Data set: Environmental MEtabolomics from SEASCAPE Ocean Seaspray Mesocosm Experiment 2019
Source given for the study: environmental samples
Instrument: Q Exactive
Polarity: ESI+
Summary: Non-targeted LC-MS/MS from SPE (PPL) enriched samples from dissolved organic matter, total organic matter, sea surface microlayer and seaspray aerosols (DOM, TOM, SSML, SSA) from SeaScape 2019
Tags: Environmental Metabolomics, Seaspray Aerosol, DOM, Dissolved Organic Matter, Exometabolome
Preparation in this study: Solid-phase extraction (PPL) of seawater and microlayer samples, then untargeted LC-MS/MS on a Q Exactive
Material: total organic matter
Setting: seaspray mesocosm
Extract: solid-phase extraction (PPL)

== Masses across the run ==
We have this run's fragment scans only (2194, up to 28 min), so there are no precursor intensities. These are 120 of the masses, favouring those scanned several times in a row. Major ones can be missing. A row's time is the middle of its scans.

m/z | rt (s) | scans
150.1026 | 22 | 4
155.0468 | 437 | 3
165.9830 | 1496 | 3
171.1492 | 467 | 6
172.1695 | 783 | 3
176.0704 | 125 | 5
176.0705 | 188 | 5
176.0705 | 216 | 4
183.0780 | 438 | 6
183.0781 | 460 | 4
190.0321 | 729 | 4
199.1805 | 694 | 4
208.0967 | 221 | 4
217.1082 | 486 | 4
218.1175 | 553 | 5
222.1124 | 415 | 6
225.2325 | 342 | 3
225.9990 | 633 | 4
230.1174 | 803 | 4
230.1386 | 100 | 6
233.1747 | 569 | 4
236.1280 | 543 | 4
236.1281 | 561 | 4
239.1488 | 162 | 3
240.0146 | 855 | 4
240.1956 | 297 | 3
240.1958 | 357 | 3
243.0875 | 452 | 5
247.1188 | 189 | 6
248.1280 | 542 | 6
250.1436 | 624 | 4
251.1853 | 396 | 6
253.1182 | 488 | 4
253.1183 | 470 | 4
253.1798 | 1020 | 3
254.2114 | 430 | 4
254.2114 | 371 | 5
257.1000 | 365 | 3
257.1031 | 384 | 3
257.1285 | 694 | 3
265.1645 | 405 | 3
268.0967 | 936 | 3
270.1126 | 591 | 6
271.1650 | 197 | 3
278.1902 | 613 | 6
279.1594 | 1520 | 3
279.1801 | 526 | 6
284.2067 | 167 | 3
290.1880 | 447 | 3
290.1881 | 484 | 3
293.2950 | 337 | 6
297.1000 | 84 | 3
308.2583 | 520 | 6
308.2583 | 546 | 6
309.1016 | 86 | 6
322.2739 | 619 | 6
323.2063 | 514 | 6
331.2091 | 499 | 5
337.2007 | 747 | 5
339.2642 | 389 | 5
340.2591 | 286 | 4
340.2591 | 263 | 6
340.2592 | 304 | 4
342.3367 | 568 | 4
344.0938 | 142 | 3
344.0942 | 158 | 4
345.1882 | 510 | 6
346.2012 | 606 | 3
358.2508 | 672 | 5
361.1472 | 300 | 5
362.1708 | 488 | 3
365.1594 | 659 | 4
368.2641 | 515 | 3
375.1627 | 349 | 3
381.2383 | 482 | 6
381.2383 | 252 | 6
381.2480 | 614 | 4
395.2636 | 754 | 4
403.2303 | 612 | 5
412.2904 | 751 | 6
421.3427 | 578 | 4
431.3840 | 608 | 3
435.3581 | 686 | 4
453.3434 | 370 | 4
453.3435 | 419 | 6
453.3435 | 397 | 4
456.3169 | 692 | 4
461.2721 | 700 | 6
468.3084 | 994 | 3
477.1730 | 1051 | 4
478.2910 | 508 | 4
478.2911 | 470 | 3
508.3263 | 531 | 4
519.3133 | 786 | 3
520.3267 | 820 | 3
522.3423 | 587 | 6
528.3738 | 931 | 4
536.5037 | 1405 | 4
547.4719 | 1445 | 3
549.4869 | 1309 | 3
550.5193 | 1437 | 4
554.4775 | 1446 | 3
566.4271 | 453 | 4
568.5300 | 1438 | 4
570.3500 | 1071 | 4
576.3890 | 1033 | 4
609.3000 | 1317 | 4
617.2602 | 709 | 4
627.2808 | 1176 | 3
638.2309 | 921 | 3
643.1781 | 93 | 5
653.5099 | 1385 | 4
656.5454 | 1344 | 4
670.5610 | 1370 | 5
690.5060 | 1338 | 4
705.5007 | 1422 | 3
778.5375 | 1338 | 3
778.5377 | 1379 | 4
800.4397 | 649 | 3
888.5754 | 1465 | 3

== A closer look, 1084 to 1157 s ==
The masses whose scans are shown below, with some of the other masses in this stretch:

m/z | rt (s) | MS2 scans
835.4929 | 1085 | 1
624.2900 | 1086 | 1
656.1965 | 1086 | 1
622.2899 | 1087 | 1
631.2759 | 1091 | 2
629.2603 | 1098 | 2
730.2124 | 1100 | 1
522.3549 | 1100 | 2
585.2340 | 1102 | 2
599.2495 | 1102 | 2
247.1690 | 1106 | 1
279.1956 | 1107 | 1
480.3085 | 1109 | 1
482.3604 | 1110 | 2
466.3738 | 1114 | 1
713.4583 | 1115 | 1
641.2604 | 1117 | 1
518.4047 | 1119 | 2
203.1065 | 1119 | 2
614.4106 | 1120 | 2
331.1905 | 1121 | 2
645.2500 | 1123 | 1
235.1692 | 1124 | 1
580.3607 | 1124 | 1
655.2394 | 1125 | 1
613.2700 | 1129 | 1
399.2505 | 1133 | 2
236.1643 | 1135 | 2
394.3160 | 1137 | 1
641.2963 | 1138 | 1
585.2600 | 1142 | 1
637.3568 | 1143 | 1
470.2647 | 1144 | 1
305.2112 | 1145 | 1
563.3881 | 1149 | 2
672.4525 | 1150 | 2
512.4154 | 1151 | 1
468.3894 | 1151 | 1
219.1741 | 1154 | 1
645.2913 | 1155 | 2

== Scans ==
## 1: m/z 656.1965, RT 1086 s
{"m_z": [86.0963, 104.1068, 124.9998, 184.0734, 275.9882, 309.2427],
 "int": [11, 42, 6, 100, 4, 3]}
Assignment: Low-mass fragments fit 104.1068 C5H14NO+, 86.0963 C5H12N+. Often a marker: 104.1068 (choline); isomers are possible.

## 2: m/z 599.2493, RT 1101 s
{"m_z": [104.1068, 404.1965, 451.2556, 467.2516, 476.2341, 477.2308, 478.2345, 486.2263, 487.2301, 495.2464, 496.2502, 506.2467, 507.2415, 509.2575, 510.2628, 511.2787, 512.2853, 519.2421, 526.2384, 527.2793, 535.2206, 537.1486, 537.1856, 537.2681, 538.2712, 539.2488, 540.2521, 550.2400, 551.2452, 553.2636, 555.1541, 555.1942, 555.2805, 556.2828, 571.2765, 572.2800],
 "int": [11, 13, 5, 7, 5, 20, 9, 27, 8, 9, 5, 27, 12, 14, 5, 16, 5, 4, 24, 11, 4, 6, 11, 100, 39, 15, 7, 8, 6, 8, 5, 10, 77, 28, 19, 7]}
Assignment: Ion formula probably C33H35N4O7+. A better scan would help confirm this. Much of the strong signal is not assigned to this ion.

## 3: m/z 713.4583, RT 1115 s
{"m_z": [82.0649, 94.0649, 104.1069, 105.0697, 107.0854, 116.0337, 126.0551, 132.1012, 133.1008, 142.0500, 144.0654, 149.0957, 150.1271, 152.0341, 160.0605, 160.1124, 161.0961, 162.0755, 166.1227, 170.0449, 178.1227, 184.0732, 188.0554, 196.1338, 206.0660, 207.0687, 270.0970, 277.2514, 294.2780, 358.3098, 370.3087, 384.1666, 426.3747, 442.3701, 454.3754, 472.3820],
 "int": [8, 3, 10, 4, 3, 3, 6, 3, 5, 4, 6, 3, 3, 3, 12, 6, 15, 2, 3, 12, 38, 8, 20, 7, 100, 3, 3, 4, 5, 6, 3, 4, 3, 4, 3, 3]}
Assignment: Fragment formulas: 206.0660 C7H12NO6+, 188.0554 C7H10NO5+, 178.1227 C11H16NO+, 161.0961 C11H13O+. Ion formula probably C37H65N2O11+. (p = 0.79)

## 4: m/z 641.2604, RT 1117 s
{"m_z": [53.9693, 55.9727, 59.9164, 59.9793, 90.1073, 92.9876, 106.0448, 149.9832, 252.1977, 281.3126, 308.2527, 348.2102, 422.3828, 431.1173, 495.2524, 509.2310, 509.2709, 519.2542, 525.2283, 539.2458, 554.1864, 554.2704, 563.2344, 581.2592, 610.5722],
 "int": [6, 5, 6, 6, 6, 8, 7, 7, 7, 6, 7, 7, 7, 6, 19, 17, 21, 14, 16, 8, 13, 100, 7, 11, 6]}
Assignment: Ion formula probably C35H37N4O8+. A better scan would help confirm this.

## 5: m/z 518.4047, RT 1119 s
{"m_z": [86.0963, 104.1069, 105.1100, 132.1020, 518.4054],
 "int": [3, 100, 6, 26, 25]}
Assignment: Assigned ions: 132.1020 C6H14NO2+, 104.1069 C5H14NO+. Tentatively LDGCC 18:0, CCCCCCCCCCCCCCCCCC(=O)OCC(O)COC(OCC[N+](C)(C)C)C(=O)[O-] or a related isomer (C28H55NO7, [M+H]+). (p = 0.63)

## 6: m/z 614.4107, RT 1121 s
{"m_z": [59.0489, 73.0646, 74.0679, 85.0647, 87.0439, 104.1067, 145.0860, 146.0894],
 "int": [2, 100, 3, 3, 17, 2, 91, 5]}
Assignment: Peaks explained: 145.0860 C7H13O3+, 87.0439 C4H7O2+, 73.0646 C4H9O+. C29H60NO12+; most likely C29H56O12 as [M+NH4]+. No structure assigned. (p = 0.78)

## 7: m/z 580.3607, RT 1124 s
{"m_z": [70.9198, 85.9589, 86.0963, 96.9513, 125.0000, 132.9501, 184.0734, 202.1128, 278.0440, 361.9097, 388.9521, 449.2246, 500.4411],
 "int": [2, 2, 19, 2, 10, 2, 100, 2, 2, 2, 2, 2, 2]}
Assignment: Assigned product ions: 184.0734 C5H15NO4P+, 86.0963 C5H12N+. C28H55NO9P+; most likely C28H54NO9P as [M+H]+. No structure assigned. (p = 0.91)

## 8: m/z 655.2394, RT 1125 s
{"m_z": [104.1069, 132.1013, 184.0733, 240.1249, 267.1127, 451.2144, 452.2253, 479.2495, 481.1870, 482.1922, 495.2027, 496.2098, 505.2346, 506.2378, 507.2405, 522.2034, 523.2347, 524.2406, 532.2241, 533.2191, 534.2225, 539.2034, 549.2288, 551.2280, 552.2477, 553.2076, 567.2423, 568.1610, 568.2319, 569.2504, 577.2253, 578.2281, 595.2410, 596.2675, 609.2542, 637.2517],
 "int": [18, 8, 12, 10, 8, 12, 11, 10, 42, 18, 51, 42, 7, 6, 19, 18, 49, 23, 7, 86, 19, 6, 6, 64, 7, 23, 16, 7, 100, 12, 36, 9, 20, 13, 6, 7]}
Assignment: Low-mass fragments fit 104.1069 C5H14NO+. Often a marker: 104.1069 (choline); isomers are possible.

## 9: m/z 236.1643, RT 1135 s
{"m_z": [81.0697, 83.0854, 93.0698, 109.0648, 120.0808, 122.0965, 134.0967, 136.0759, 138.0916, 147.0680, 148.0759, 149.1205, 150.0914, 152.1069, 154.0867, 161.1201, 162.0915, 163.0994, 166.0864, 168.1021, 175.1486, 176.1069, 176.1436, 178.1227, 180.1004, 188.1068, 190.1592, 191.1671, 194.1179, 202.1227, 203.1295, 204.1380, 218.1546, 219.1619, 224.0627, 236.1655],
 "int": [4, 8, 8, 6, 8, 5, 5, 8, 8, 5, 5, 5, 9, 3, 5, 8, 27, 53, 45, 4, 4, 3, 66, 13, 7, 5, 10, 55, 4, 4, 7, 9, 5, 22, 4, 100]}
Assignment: Assigned ions: 176.1436 C12H18N+, 166.0864 C9H12NO2+. C14H22NO2+; most likely C14H21NO2 as [M+H]+. No structure assigned. (p = 0.94)

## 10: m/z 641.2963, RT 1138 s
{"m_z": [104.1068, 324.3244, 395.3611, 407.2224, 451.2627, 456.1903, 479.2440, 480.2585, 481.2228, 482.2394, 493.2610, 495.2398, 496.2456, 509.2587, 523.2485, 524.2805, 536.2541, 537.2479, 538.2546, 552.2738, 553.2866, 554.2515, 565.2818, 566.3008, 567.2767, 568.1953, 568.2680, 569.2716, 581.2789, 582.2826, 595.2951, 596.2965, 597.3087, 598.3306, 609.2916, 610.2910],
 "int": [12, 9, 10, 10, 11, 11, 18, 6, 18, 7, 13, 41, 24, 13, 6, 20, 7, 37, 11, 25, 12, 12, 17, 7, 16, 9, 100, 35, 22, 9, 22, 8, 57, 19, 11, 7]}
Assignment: Precursor loses C6H10O4 to 495.2398, C6H10O5 to 479.2440. Assigned ions: 597.3087 C35H41N4O5+, 537.2479 C32H33N4O4+, 495.2398 C30H31N4O3+. Ion formula probably C36H41N4O7+. (p = 0.65)

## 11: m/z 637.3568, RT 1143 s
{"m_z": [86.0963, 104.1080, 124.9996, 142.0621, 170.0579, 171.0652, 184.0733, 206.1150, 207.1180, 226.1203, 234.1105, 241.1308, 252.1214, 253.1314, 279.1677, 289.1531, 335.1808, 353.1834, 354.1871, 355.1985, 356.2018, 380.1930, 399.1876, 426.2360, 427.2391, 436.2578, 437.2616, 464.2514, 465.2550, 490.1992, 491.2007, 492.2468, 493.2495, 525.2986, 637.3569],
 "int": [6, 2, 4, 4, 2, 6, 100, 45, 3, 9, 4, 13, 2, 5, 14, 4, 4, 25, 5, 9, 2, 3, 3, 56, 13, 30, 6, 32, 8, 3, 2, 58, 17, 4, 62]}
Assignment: Low-mass fragments fit 171.0652 C8H11O4+, 86.0963 C5H12N+.

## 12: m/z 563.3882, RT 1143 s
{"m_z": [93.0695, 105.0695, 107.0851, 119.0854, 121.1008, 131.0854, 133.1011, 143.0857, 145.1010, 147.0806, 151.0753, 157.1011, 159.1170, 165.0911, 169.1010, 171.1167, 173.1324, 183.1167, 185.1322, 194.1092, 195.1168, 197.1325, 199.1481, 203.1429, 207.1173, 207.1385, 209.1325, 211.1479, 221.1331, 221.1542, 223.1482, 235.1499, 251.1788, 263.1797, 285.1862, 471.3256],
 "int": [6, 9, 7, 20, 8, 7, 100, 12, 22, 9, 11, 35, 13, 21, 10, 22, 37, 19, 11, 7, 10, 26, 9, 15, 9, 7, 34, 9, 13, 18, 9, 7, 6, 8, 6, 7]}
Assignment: Fragment formulas: 173.1324 C13H17+, 133.1011 C10H13+. C40H51O2+; most likely C40H50O2 as [M+H]+. No structure assigned. (p = 0.79)

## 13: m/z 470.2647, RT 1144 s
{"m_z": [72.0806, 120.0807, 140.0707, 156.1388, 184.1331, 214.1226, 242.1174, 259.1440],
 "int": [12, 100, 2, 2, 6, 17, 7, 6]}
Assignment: Fragment formulas: 242.1174 C15H16NO2+, 214.1226 C14H16NO+, 120.0807 C8H10N+, 72.0806 C4H10N+. Ion formula probably C26H36N3O5+. (p = 0.69)

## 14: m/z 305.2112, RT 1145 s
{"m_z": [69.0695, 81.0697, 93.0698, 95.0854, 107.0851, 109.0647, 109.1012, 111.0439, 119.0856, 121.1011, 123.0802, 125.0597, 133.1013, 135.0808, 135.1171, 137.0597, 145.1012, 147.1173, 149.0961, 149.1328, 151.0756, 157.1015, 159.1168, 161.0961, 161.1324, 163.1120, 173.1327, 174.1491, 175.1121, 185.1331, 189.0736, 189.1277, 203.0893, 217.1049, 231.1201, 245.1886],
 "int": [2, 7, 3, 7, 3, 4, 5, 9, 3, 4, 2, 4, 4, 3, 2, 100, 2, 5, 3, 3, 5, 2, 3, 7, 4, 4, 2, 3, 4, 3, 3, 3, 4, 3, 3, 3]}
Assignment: Fragments: 137.0597 C8H9O2+, 111.0439 C6H7O2+, 81.0697 C6H9+. The ion is C19H29O3+. (p = 0.98)

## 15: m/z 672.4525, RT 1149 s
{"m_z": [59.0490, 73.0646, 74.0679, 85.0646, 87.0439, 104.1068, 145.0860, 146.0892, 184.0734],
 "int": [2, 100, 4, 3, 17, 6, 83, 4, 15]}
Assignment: Fragments: 145.0860 C7H13O3+, 87.0439 C4H7O2+, 73.0646 C4H9O+. C32H66NO13+; most likely C32H62O13 as [M+NH4]+. No structure assigned. (p = 0.87)

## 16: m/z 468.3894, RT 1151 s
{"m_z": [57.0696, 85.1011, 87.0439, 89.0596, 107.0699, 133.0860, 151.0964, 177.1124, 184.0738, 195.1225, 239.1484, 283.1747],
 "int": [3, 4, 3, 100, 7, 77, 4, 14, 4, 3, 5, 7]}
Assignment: Peaks explained: 283.1747 C12H27O7+, 107.0699 C4H11O3+. C24H54NO7+; most likely C24H50O7 as [M+NH4]+. No structure assigned. (p = 0.82).
Candidates for C24H50O7 [M+NH4]+, with the chance of each:
Hexaethylene glycol monododecyl ether, CCCCCCCCCCCCOCCOCCOCCOCCOCCOCCO (38%)
CCCCCCCCCCC(C)OCCOCCOCCOCCOCCOCCO (in silico) (5%)
other (57%)

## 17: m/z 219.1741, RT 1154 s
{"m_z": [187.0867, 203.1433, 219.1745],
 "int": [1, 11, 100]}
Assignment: The ion is C15H23O+. A better scan would help confirm this. (p = 0.97)

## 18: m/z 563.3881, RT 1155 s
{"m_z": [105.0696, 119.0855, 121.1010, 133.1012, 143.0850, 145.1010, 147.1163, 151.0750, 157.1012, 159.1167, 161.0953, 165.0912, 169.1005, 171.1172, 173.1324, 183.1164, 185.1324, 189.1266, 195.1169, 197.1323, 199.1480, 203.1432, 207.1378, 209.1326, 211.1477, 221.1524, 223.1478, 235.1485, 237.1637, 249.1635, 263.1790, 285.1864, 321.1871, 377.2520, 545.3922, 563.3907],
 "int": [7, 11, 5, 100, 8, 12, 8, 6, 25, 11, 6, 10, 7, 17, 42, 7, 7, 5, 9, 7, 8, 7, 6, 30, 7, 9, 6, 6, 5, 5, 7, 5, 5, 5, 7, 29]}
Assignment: Assigned product ions: 209.1326 C16H17+, 173.1324 C13H17+, 133.1012 C10H13+. C40H51O2+; most likely C40H50O2 as [M+H]+. No structure assigned. (p = 0.92)

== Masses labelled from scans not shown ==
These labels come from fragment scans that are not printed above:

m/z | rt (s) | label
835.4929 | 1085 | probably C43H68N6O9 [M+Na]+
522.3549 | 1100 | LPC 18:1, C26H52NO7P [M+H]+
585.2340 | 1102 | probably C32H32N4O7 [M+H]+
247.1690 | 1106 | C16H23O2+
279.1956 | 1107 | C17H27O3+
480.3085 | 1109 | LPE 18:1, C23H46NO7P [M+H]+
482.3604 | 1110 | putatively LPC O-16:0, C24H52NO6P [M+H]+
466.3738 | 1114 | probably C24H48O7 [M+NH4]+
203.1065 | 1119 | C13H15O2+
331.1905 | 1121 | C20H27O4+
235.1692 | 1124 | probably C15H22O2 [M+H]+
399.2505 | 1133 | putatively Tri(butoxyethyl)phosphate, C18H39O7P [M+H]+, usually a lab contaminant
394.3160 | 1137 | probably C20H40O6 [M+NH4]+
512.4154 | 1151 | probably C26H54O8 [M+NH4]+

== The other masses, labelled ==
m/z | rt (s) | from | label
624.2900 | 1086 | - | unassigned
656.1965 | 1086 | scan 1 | unassigned
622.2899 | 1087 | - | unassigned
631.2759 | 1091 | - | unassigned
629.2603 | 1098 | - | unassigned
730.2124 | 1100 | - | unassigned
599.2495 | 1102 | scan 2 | tentatively C33H35N4O7+ (the spectrum may be mixed)
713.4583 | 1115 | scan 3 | tentatively C37H65N2O11+
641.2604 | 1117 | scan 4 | tentatively C35H37N4O8+
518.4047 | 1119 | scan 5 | tentatively LDGCC 18:0 or an isomer, C28H55NO7 [M+H]+
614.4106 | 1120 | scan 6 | probably C29H56O12 [M+NH4]+
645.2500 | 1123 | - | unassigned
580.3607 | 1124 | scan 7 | probably C28H54NO9P [M+H]+
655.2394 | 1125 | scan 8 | unassigned
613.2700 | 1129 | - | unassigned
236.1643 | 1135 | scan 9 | probably C14H21NO2 [M+H]+
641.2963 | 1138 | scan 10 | tentatively C36H41N4O7+
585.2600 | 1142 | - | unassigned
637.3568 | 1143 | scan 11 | unassigned
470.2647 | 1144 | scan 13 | tentatively C26H36N3O5+
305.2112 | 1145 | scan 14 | C19H29O3+
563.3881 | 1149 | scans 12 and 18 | probably C40H50O2 [M+H]+
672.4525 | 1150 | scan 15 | probably C32H62O13 [M+NH4]+
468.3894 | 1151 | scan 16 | probably C24H50O7 [M+NH4]+
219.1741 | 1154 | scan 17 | probably C15H23O+
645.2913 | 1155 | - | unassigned